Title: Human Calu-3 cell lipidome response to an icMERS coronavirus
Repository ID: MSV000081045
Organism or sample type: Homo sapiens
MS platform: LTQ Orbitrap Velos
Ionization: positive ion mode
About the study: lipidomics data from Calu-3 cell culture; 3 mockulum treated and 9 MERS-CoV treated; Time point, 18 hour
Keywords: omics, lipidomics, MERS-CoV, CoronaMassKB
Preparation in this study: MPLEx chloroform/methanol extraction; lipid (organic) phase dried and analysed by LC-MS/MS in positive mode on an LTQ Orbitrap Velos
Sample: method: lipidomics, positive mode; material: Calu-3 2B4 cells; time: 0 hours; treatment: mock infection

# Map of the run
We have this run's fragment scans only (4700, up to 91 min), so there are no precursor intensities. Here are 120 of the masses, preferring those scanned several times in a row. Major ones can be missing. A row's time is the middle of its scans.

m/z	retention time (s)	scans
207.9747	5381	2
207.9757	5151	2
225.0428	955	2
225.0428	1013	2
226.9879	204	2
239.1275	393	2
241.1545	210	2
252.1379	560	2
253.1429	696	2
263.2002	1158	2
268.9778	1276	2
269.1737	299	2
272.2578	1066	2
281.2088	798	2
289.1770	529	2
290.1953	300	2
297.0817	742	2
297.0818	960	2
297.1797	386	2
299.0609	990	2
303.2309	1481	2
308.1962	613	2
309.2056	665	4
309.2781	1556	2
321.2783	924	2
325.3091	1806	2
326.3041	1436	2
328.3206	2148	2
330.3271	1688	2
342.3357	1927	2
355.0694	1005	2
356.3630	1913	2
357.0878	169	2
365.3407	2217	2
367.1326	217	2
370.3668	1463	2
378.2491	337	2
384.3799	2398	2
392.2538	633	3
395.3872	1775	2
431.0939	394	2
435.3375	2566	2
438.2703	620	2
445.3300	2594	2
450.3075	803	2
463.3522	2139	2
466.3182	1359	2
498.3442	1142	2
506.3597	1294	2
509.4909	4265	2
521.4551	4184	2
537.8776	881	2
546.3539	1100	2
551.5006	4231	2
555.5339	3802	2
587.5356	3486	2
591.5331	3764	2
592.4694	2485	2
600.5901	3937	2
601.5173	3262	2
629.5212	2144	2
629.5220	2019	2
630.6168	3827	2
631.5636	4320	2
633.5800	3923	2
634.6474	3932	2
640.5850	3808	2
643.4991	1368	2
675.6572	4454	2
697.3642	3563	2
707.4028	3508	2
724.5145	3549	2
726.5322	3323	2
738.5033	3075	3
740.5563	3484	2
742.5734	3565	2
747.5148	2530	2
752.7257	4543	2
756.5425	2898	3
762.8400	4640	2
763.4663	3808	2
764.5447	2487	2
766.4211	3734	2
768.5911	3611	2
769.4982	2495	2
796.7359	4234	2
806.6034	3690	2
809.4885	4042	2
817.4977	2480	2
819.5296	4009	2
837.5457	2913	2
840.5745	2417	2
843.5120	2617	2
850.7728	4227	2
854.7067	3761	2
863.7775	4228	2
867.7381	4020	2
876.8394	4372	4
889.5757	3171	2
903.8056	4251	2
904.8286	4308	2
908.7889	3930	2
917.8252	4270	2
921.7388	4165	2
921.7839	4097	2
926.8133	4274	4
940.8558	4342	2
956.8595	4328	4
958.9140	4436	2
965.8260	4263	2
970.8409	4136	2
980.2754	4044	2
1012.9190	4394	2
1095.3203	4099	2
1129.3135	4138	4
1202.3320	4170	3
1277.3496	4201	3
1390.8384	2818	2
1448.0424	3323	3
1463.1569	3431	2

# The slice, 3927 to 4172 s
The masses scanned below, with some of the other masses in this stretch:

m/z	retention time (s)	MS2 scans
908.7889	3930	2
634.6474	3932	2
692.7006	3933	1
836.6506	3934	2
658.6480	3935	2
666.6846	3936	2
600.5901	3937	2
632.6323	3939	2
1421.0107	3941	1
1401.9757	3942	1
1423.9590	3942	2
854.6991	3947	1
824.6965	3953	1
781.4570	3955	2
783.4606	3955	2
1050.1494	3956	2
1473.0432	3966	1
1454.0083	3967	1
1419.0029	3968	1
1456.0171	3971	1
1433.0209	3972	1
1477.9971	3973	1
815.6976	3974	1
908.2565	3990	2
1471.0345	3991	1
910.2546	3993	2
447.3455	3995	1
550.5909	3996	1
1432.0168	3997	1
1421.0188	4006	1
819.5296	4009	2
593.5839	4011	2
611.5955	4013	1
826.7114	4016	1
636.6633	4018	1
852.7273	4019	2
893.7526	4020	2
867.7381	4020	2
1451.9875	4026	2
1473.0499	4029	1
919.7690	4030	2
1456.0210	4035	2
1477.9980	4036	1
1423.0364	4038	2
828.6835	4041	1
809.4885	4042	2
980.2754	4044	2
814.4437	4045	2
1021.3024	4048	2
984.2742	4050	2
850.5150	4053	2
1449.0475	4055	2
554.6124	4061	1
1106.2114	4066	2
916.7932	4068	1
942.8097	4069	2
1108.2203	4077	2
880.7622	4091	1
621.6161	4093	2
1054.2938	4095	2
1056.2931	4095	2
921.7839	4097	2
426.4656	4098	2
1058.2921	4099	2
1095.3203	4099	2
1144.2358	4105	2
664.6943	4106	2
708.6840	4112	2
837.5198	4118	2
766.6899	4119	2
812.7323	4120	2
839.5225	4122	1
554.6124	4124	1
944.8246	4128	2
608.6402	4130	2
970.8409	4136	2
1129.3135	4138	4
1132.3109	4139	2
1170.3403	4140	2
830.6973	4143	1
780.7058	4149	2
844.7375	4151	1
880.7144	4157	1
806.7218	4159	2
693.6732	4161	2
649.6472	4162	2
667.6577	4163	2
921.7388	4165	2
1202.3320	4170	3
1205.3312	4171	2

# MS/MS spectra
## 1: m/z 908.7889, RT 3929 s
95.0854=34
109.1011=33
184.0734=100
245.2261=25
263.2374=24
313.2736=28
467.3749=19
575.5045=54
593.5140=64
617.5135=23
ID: Low-mass fragments fit 109.1011 C8H13+, 95.0854 C7H11+.

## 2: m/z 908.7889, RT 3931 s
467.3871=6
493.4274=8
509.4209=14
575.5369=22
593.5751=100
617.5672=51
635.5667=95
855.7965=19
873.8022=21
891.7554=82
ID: Best ion formula, uncertain: C55H106NO8+. A better scan would help confirm this.

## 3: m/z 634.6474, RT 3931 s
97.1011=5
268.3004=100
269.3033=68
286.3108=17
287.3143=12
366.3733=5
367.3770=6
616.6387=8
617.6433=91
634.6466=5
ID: Ion C42H84NO2+, likely [M+H]+ of C42H83NO2; structure open.

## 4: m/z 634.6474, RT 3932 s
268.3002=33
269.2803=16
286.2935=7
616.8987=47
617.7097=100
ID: Best ion formula, uncertain: C42H84NO2+. A better scan would help confirm this. Much of the strong signal is not assigned to this ion.

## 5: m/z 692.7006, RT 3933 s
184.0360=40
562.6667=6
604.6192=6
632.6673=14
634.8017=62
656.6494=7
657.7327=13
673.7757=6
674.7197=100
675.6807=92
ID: Reads as inorganic or metal-containing ion. Estimated probability 0.65.

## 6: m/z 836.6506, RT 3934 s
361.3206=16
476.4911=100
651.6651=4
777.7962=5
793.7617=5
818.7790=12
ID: The ion is C49H91NO7P+. A better scan would help confirm this.

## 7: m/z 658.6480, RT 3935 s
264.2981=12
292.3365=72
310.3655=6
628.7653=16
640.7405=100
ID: The ion is C44H84NO2+. A better scan would help confirm this. Much of the strong signal is not assigned to this ion.

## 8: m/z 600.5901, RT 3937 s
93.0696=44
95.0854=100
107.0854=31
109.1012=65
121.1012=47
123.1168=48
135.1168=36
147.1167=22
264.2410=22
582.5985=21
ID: Best ion formula, uncertain: C37H78NO4+. A better scan would help confirm this. Estimated probability 0.77.
Fragment ions:
  93.0696 C7H9+
  95.0854 C7H11+
  107.0854 C8H11+
  109.1012 C8H13+
  121.1012 C9H13+
  123.1168 C9H15+
  135.1168 C10H15+
  147.1167 C11H15+

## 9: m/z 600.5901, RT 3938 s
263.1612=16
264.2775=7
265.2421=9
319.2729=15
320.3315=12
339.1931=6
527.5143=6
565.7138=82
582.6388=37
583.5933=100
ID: Best ion formula, uncertain: C37H78NO4+.

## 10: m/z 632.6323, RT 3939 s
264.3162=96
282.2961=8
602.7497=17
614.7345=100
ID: Best ion formula, uncertain: C42H82NO2+. A better scan would help confirm this. Much of the strong signal is not assigned to this ion.

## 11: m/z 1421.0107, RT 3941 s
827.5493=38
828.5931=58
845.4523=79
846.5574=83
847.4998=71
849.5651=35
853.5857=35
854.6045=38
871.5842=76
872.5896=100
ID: Best ion formula, uncertain: C77H146NO17P2+. The selected precursor is its M+2 isotope peak.

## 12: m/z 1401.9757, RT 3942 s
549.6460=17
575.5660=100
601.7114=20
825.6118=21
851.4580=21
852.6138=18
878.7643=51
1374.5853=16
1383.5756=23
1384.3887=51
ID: Best ion formula, uncertain: C77H143O17P2+. Another ion of the same compound would help confirm this. Much of the strong signal is not assigned to this ion.

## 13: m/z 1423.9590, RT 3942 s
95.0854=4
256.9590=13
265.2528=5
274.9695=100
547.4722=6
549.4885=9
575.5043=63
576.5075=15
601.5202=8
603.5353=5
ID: Tentatively the lipid CL 68:4 (C77H142O17P2, [M+Na]+). Estimated probability 0.52.
Fragment ions:
  95.0854 C7H11+
  256.9590 C3H8NaO8P2+
  265.2528 C18H33O+
  274.9695 C3H10NaO9P2+

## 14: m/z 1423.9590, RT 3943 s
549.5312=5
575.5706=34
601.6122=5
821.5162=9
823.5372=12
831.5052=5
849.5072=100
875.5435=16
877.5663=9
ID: Best ion formula, uncertain: C77H142NaO17P2+. A better scan would help confirm this. Much of the strong signal is not assigned to this ion.

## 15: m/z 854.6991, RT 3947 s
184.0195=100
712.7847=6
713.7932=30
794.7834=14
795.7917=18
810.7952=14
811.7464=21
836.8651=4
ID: Best ion formula, uncertain: C50H97NO7P+. A better scan would help confirm this. Much of the strong signal is not assigned to this ion.

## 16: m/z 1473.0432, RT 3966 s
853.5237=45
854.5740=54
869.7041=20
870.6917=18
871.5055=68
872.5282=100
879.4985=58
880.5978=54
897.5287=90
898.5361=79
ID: Best ion formula, uncertain: C81H152NO17P2+. A better scan would help confirm this. Much of the strong signal is not assigned to this ion.

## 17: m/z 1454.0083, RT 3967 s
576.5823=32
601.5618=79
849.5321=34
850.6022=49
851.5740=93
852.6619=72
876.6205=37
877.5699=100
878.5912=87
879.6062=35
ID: Best ion formula, uncertain: C81H147O17P2+. Another ion of the same compound would help confirm this. Much of the strong signal is not assigned to this ion.

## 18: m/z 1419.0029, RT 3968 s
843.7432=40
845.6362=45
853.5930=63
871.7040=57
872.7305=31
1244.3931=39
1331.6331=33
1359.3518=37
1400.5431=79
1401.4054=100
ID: Best ion formula, uncertain: C77H146NO17P2+. A better scan would help confirm this. Much of the strong signal is not assigned to this ion.

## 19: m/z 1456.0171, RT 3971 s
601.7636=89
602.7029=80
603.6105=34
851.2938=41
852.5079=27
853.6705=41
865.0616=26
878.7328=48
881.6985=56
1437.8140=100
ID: Best ion formula, uncertain: C81H149O17P2+. Another ion of the same compound would help confirm this. Much of the strong signal is not assigned to this ion.

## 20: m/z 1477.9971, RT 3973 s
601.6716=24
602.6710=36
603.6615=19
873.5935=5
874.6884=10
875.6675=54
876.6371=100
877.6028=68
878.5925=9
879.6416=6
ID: Best ion formula, uncertain: C81H148NaO17P2+. A better scan would help confirm this. Much of the strong signal is not assigned to this ion.

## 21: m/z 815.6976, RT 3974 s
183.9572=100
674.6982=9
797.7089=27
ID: Best ion formula, uncertain: C47H96N2O6P+.

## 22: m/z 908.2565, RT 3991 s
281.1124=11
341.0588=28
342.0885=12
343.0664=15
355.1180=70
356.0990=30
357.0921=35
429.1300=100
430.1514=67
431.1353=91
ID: Reads as siloxane background ion. A better scan would help confirm this. Estimated probability 0.93.

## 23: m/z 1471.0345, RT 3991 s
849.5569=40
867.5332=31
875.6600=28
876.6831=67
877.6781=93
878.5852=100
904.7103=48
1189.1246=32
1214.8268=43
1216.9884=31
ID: Best ion formula, uncertain: C81H150NO17P2+.

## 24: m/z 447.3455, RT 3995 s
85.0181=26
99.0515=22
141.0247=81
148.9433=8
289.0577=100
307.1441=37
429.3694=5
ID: Best ion formula, uncertain: C28H47O4+. A better scan would help confirm this. Much of the strong signal is not assigned to this ion.

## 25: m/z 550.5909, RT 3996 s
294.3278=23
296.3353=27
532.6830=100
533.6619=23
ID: Reads as inorganic or metal-containing ion. Estimated probability 0.80.

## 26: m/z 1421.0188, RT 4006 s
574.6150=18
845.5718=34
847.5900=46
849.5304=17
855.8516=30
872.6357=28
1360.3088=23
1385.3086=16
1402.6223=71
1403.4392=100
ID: Best ion formula, uncertain: C77H148NO17P2+. Much of the strong signal is not assigned to this ion.

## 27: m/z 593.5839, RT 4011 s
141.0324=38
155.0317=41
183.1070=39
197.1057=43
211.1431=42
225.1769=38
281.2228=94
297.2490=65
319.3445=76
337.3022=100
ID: Best ion formula, uncertain: C39H77O3+. A better scan would help confirm this. Much of the strong signal is not assigned to this ion.

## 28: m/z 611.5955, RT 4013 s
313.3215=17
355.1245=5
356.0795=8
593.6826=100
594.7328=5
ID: Best ion formula, uncertain: C39H79O4+. A better scan would help confirm this. Much of the strong signal is not assigned to this ion.

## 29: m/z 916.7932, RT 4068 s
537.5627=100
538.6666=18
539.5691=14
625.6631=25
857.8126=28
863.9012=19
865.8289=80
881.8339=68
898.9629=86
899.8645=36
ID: Best ion formula, uncertain: C57H106NO7+. Much of the strong signal is not assigned to this ion.

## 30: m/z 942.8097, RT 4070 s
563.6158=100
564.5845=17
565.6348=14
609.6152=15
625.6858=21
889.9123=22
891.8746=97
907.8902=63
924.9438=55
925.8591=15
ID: Best ion formula, uncertain: C59H108NO7+.

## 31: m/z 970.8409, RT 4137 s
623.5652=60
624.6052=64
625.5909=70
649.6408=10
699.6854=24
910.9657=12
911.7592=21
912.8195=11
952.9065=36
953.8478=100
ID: Best ion formula, uncertain: C61H112NO7+. Estimated probability 0.51.
Fragment ions:
  623.5652 C42H73NO2+•
  625.5909 C43H77O2+
  699.6854 C44H91O5+

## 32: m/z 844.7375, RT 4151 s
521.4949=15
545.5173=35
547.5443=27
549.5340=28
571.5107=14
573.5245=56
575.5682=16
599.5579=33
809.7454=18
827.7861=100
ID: Best ion formula, uncertain: C53H98NO6+.

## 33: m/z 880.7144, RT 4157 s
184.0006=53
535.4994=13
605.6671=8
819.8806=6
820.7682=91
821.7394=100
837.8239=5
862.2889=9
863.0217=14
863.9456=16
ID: Best ion formula, uncertain: C52H99NO7P+. A better scan would help confirm this.

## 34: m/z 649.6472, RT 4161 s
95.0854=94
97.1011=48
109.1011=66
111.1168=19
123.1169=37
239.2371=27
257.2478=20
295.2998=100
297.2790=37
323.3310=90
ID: Best ion formula, uncertain: C43H85O3+. Another ion of the same compound would help confirm this. Estimated probability 0.55.
Fragment ions:
  95.0854 C7H11+
  97.1011 C7H13+
  109.1011 C8H13+
  111.1168 C8H15+
  123.1169 C9H15+
  239.2371 C16H31O+
  257.2478 C16H33O2+
  295.2998 C20H39O+
  297.2790 C19H37O2+
  323.3310 C22H43O+

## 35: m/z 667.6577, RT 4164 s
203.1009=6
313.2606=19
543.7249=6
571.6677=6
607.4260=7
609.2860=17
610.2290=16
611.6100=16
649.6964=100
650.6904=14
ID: Best ion formula, uncertain: C43H87O4+. A better scan would help confirm this.

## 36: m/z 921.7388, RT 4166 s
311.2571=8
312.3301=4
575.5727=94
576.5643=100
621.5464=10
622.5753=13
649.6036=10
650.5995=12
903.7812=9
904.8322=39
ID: Best ion formula, uncertain: C54H102N2O7P+. Another ion of the same compound would help confirm this.

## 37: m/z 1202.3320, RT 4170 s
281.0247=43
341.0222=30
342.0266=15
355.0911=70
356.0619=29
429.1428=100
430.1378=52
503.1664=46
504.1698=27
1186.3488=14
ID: Reads as siloxane background ion. A better scan would help confirm this. Estimated probability 0.93.

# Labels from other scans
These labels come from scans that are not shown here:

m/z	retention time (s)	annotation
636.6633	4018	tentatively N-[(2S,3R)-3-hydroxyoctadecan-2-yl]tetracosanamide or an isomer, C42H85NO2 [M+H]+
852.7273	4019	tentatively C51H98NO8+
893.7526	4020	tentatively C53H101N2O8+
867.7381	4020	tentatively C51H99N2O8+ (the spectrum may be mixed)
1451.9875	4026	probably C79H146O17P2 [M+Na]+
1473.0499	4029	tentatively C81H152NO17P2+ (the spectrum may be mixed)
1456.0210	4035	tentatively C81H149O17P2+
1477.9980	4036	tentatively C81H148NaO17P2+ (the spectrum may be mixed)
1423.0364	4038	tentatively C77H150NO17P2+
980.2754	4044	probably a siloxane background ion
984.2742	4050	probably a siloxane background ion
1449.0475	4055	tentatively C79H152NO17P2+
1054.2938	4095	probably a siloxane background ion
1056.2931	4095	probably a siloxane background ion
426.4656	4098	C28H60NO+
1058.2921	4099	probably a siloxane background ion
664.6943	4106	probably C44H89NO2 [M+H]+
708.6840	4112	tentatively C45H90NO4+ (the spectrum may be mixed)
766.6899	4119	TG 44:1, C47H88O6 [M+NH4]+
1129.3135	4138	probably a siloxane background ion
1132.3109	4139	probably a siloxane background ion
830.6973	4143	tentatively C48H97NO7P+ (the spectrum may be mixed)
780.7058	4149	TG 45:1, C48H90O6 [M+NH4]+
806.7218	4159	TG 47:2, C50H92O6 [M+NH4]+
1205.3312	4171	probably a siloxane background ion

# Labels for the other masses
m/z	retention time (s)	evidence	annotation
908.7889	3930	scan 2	tentatively C55H106NO8+
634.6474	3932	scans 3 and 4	probably C42H83NO2 [M+H]+
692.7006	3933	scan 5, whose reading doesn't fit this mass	unknown
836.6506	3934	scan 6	probably C49H91NO7P+
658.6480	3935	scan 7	probably C44H84NO2+ (the spectrum may be mixed)
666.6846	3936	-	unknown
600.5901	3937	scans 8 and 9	tentatively C37H78NO4+
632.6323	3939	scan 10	tentatively C42H82NO2+ (the spectrum may be mixed)
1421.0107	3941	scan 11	perhaps an isotope peak of C77H146NO17P2+
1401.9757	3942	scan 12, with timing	probably [M+H]+ of the molecule that gives 1423.9590 (tentatively CL 68:4)
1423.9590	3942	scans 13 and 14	tentatively CL 68:4, C77H142O17P2 [M+Na]+
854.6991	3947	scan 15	tentatively C50H97NO7P+ (the spectrum may be mixed)
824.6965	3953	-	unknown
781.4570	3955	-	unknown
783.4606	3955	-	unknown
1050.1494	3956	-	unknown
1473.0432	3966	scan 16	tentatively C81H152NO17P2+ (the spectrum may be mixed)
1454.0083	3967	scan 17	tentatively C81H147O17P2+ (the spectrum may be mixed)
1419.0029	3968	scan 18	tentatively C77H146NO17P2+ (the spectrum may be mixed)
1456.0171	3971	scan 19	tentatively C81H149O17P2+ (the spectrum may be mixed)
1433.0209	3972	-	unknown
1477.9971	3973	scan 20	tentatively C81H148NaO17P2+ (the spectrum may be mixed)
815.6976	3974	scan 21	tentatively C47H96N2O6P+
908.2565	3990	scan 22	probably a siloxane background ion
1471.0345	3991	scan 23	tentatively C81H150NO17P2+
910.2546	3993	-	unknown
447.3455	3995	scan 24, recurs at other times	tentatively C28H47O4+ (the spectrum may be mixed) (perhaps background, or a peak's tail)
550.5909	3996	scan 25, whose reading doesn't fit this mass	unknown
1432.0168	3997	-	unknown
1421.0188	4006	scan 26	tentatively C77H148NO17P2+ (the spectrum may be mixed)
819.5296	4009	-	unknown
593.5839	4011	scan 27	tentatively C39H77O3+ (the spectrum may be mixed)
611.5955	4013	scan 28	tentatively C39H79O4+ (the spectrum may be mixed)
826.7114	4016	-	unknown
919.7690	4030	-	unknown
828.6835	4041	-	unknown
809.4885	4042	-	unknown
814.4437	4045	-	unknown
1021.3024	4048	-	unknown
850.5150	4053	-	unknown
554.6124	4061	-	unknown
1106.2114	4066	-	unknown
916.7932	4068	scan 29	tentatively C57H106NO7+ (the spectrum may be mixed)
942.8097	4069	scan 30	tentatively C59H108NO7+
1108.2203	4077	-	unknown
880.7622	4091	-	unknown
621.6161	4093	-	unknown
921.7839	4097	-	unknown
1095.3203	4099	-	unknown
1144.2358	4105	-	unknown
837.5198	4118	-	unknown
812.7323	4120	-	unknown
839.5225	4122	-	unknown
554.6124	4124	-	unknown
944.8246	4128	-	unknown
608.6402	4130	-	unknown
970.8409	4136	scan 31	tentatively C61H112NO7+
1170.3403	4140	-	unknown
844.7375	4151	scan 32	tentatively C53H98NO6+
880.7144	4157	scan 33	tentatively C52H99NO7P+
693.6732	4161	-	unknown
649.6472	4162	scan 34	tentatively C43H85O3+
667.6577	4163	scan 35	tentatively C43H87O4+
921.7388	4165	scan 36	tentatively C54H102N2O7P+
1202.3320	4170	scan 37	probably a siloxane background ion

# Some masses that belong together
- At 3942 s, 2 masses probably come from one molecule, tentatively CL 68:4 (C77H142O17P2): 1423.9590 [M+Na]+ and 1401.9757 [M+H]+.